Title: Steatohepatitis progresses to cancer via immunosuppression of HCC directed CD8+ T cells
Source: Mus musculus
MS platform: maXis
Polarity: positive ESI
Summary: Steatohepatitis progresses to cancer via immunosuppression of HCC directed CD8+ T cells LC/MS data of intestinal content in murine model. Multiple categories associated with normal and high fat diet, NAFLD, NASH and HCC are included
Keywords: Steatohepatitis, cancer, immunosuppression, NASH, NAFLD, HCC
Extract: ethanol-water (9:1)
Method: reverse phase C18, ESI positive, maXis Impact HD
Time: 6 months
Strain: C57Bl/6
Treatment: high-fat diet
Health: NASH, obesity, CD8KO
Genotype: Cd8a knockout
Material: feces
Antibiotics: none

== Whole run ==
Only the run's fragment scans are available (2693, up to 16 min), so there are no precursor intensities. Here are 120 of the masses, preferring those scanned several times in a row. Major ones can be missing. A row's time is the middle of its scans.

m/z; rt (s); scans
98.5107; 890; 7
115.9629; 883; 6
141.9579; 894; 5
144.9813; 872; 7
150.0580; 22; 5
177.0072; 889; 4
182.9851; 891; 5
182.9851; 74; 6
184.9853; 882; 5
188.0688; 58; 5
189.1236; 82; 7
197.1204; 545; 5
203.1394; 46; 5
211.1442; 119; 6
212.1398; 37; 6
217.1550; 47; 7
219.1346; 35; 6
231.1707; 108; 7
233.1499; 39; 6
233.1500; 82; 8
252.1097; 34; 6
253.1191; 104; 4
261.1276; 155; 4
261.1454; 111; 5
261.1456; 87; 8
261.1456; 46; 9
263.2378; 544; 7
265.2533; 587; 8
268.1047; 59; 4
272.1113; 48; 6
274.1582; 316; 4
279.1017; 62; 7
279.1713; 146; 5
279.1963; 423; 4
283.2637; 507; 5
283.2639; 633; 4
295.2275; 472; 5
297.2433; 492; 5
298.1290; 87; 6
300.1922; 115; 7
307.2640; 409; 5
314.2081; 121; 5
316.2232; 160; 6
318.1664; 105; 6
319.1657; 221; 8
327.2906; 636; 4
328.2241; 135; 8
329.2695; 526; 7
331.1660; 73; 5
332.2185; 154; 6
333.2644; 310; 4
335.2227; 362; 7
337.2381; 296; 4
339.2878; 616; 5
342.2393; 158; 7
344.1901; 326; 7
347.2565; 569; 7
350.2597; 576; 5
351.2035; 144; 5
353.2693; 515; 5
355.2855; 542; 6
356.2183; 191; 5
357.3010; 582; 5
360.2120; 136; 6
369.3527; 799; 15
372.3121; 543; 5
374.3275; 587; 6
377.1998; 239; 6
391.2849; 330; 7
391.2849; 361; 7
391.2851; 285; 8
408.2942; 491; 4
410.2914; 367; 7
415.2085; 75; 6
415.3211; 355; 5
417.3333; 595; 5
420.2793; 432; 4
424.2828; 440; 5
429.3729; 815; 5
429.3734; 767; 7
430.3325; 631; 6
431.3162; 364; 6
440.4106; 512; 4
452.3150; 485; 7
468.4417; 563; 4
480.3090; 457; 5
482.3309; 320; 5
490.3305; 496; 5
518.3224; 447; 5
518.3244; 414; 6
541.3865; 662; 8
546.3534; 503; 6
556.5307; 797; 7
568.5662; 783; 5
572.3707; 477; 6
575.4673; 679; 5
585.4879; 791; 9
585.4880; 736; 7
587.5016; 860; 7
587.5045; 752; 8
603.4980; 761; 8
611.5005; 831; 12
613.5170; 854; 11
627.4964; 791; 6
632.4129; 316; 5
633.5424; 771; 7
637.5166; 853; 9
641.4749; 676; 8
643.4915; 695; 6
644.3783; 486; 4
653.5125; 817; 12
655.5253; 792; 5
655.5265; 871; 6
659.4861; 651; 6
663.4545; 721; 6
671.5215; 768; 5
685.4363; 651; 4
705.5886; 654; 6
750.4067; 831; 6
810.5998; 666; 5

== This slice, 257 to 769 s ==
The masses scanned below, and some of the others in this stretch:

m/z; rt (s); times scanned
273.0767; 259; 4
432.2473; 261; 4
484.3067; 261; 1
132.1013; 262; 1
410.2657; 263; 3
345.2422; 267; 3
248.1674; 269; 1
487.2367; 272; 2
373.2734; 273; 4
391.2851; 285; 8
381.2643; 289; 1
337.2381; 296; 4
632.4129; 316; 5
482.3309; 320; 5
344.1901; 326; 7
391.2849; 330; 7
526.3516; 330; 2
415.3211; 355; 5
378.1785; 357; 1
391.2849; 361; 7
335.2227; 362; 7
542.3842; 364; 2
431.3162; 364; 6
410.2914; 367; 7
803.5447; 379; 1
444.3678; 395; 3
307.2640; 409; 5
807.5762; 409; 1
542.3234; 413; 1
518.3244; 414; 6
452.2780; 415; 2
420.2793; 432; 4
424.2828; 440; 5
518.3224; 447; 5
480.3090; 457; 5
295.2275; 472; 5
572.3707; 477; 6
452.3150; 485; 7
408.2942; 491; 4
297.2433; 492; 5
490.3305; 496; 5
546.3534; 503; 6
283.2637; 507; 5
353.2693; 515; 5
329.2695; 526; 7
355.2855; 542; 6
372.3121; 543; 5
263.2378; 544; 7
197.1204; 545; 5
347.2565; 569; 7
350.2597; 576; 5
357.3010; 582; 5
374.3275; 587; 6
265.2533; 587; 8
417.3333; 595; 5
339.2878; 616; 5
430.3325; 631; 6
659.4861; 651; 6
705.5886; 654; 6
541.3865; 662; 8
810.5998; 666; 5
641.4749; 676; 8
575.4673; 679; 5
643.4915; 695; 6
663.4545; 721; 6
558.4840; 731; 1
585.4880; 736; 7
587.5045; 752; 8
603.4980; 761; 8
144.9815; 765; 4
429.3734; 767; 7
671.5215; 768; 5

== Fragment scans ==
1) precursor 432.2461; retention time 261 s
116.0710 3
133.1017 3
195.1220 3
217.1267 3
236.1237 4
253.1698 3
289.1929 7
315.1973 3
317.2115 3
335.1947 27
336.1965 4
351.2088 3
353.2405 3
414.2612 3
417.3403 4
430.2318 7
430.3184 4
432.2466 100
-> Ion formula probably C21H35N3NaO5+. This scan alone may not settle the call.
Fragment ions:
116.0710 = C5H10NO2+
133.1017 = C10H13+
195.1220 = C8H19O5+
317.2115 = C20H29O3+ (loss of CH6N3NaO2)
432.2466 = C21H35N3NaO5+ precursor

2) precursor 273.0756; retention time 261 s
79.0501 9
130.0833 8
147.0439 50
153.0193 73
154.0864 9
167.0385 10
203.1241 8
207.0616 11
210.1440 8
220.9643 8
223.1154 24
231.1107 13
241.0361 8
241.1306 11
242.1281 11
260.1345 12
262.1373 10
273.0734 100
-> Ion formula C15H13O5+; adduct and structure open.

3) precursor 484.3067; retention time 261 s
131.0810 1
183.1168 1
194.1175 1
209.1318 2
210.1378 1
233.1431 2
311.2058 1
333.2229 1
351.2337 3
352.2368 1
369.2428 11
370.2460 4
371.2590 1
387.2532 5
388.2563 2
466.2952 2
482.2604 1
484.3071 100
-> Ion formula probably C29H42NO5+.
Fragment ions:
183.1168 = C14H15+
194.1175 = C11H16NO2+
209.1318 = C16H17+
311.2058 = C17H29NO4+•
369.2428 = C24H33O3+ (loss of C5H9NO2)
387.2532 = C24H35O4+ (loss of C5H7NO)
466.2952 = C29H40NO4+ (loss of H2O)
484.3071 = C29H42NO5+ precursor

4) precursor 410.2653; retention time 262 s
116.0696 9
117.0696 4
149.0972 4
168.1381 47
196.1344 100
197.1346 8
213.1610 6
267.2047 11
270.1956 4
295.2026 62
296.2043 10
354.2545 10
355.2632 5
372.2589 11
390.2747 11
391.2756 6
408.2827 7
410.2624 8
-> Ion formula probably C21H36N3O5+. This scan alone may not settle the call.

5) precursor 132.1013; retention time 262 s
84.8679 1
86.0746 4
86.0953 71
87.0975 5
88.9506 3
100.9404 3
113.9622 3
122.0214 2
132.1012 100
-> [M+H]+ of C6H13NO2; a weak lead is Leucine, CC(C)CC(N)C(=O)O or something close to it.
Fragment ions:
86.0953 = C5H12N+ (loss of CH2O2)
132.1012 = C6H14NO2+ precursor

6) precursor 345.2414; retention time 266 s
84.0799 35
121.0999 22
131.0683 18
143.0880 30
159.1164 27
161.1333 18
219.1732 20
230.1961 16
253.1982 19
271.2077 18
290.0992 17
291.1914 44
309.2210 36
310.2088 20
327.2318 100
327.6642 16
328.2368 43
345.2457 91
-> Fragments with one fitting formula: 159.1164 C12H15+, 121.0999 C9H13+, 84.0799 C5H10N+. Often a marker: 84.0799 (lysine or pipecolate immonium); isomers are possible.

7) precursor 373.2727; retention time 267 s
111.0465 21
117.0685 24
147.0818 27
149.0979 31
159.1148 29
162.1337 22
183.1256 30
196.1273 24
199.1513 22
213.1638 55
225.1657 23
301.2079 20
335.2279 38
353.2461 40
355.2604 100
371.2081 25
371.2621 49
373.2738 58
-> Ion formula probably C24H37O3+. Much of the strong signal is not assigned to this ion.

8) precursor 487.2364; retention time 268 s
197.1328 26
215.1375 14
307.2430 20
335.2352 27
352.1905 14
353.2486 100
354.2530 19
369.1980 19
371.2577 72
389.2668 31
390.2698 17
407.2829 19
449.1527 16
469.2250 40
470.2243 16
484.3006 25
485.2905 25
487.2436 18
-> Ion formula probably C24H39O8S+.
Fragment ions:
197.1328 = C15H17+
307.2430 = C20H35S+ (loss of C4H4O8)
353.2486 = C21H37O2S+ (loss of C3H2O6)
371.2577 = C21H39O3S+ (loss of C3O5)
389.2668 = C24H37O4+ (loss of H2O4S)
469.2250 = C24H37O7S+ (loss of H2O)

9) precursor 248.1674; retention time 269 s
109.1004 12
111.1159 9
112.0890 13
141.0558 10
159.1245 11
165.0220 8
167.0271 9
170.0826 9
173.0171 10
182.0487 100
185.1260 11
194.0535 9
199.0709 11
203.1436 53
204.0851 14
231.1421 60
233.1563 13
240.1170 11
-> Ion formula probably C12H26NO2S+. This scan alone may not settle the call. Much of the strong signal is not assigned to this ion.

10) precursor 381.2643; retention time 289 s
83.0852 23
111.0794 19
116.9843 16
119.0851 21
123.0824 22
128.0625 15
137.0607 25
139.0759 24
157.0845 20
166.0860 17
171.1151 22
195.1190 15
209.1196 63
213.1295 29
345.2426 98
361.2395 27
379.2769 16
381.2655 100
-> Precursor loses 2 H2O to 345.2426. Fragments with one fitting formula: 139.0759 C8H11O2+, 119.0851 C9H11+, 83.0852 C6H11+.

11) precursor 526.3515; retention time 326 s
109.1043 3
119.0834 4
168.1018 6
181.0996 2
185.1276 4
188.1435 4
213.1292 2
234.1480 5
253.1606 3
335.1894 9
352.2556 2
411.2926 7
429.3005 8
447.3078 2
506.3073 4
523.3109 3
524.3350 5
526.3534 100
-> Unknown.

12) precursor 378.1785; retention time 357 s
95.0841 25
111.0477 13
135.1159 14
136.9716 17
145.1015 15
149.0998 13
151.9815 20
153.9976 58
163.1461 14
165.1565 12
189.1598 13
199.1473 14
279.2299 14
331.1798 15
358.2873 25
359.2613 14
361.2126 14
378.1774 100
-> Fragments with one fitting formula: 145.1015 C11H13+, 135.1159 C10H15+.

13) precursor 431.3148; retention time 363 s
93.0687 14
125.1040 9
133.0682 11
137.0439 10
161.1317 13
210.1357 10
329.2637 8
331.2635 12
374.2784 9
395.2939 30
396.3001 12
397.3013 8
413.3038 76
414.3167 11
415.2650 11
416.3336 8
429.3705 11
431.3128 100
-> Ion formula C27H43O4+; adduct and structure open.
Fragment ions:
93.0687 = C7H9+
161.1317 = C12H17+
331.2635 = C22H35O2+ (loss of C5H8O2)
374.2784 = C24H38O3+•
395.2939 = C27H39O2+ (loss of 2 H2O)
413.3038 = C27H41O3+ (loss of H2O)
431.3128 = C27H43O4+ precursor

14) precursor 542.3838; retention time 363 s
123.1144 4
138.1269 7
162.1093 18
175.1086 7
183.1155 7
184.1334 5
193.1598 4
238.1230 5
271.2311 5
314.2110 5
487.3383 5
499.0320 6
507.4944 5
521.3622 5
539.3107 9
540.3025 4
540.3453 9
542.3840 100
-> Fragments with one fitting formula: 138.1269 C9H16N+.

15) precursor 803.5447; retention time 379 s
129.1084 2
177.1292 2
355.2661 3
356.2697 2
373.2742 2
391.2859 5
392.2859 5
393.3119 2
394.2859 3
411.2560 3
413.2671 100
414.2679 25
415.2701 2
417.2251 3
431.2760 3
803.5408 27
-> Ion formula C48H76NaO8+; adduct and structure open. Likely class: Steroids and steroid derivatives.

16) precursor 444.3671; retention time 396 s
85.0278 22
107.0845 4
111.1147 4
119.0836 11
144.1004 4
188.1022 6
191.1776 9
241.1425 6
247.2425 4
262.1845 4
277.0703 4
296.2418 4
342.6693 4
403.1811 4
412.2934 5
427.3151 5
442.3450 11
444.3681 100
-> Level 3: CAR 18:0;O | C25H49NO5 | [M+H]+.
Fragment ions:
85.0278 = C4H5O2+
107.0845 = C8H11+
144.1004 = C7H14NO2+
191.1776 = C14H23+
241.1425 = C13H21O4+
444.3681 = C25H50NO5+ precursor

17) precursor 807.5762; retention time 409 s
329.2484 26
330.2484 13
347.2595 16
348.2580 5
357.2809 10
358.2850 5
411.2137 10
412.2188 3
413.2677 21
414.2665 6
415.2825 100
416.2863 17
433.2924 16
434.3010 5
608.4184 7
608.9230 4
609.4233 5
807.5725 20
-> Ion formula C48H80NaO8+; adduct and structure open. Likely class: Steroids and steroid derivatives.
Fragment ions:
329.2484 = C22H33O2+
413.2677 = C26H37O4+
807.5725 = C48H80NaO8+ precursor

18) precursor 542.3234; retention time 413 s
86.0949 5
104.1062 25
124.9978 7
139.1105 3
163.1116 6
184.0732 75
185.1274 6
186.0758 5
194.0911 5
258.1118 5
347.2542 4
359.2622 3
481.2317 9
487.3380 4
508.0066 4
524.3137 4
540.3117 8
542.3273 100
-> Lipid: LPC 20:5 (C28H48NO7P, [M+H]+).
Fragment ions:
104.1062 = C5H14NO+
139.1105 = C9H15O+
163.1116 = C11H15O+
184.0732 = C5H15NO4P+
258.1118 = C15H16NO3+
524.3137 = C28H47NO6P+ (loss of H2O)
542.3273 = C28H49NO7P+ precursor

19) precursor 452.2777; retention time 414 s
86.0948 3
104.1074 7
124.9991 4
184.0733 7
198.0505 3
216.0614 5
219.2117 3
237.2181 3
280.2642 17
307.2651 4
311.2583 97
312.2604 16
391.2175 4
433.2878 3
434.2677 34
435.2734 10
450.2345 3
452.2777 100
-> Ion formula C21H43NO7P+; adduct and structure open. Likely class: Glycerophospholipids.
Fragment ions:
104.1074 = C5H14NO+
124.9991 = C2H6O4P+
184.0733 = C5H15NO4P+
216.0614 = C5H15NO6P+
280.2642 = C18H34NO+ (loss of C3H9O6P)
311.2583 = C19H35O3+ (loss of C2H8NO4P)
434.2677 = C21H41NO6P+ (loss of H2O)
452.2777 = C21H43NO7P+ precursor

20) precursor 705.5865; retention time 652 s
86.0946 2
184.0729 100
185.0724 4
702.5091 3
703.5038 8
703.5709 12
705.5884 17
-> Ion formula C39H82N2O6P+; adduct and structure open. Likely class: Sphingolipids.
Fragment ions:
184.0729 = C5H15NO4P+
705.5884 = C39H82N2O6P+ precursor

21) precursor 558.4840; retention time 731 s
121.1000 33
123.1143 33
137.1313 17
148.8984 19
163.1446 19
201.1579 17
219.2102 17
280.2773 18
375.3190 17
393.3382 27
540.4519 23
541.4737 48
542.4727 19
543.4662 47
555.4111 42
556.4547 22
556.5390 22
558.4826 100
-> Fragments with one fitting formula: 137.1313 C10H17+, 121.1000 C9H13+.

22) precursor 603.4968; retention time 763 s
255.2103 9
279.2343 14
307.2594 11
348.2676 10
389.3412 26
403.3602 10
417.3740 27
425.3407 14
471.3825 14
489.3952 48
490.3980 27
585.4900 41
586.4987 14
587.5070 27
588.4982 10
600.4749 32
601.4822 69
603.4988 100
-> Ion formula probably C38H67O5+. This scan alone may not settle the call.

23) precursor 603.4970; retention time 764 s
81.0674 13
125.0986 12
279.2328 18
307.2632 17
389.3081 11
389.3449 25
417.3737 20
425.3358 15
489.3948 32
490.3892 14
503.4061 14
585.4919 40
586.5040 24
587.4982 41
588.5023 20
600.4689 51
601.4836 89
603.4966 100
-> Ion formula probably C38H67O5+.

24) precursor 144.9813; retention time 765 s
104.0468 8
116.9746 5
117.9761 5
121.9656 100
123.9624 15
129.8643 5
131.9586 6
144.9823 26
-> Likely inorganic or metal-containing ion.

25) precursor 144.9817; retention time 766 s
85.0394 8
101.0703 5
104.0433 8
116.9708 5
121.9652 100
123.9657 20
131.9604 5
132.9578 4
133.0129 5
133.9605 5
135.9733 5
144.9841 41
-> Likely inorganic or metal-containing ion.

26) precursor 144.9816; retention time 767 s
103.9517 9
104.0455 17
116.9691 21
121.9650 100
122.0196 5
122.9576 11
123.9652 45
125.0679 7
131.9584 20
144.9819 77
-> Likely inorganic or metal-containing ion.

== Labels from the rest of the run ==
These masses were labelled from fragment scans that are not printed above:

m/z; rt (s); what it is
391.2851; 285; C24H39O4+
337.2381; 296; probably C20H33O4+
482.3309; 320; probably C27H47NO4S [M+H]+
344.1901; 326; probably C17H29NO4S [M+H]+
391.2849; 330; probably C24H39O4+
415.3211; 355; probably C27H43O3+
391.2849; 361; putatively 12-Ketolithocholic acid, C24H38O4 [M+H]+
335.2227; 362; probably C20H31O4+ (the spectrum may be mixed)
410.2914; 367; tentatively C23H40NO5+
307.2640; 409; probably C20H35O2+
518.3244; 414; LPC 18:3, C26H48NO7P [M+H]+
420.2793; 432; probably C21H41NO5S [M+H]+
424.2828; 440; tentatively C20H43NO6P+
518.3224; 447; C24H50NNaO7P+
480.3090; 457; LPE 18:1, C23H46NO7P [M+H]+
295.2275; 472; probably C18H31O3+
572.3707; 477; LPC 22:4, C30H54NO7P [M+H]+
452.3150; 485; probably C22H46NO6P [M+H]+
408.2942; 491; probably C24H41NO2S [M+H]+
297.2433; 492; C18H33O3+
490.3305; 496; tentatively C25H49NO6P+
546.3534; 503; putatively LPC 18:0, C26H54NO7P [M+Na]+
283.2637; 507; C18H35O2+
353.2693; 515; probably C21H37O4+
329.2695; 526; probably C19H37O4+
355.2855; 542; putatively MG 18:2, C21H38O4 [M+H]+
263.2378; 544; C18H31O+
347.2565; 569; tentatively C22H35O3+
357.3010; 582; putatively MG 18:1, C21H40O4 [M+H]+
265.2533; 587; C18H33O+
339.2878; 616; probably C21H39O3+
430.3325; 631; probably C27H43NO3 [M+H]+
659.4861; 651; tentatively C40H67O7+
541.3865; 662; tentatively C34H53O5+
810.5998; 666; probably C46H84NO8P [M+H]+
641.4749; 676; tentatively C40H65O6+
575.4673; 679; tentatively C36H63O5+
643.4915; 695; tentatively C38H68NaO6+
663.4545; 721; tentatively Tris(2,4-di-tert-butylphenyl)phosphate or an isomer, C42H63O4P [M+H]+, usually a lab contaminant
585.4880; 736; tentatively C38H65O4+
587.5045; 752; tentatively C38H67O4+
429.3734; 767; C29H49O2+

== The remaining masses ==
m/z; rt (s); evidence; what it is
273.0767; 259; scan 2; probably C15H13O5+
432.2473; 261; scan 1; tentatively C21H35N3NaO5+
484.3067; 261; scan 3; tentatively C29H42NO5+
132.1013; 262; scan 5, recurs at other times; tentatively Leucine or an isomer, C6H13NO2 [M+H]+ (perhaps background, or a peak's tail)
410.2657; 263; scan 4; tentatively C21H36N3O5+
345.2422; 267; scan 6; unknown
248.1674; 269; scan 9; tentatively C12H26NO2S+ (the spectrum may be mixed)
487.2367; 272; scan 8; tentatively C24H39O8S+
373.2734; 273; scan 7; tentatively C24H37O3+ (the spectrum may be mixed)
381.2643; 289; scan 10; unknown
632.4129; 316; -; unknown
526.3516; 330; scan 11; unknown
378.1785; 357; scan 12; unknown
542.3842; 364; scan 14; unknown
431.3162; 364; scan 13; C27H43O4+
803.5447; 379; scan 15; C48H76NaO8+
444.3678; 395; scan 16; CAR 18:0;O, C25H49NO5 [M+H]+
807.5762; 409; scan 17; C48H80NaO8+
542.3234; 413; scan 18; LPC 20:5, C28H48NO7P [M+H]+
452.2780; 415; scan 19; C21H43NO7P+
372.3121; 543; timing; probably [M+NH4]+ of the molecule that gives 355.2855 (putatively MG 18:2)
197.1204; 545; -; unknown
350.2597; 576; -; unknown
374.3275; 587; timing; probably [M+NH4]+ of the molecule that gives 357.3010 (putatively MG 18:1)
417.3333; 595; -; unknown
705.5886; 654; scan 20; C39H82N2O6P+
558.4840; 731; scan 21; unknown
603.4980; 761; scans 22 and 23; tentatively C38H67O5+
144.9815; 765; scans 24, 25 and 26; probably an inorganic or metal-containing ion
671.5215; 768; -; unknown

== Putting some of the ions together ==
- At 542 s, 2 masses probably come from one molecule, putatively MG 18:2 (C21H38O4): 355.2855 [M+H]+ and 372.3121 [M+NH4]+.
- At 582 s, 2 masses probably come from one molecule, putatively MG 18:1 (C21H40O4): 357.3010 [M+H]+ and 374.3275 [M+NH4]+.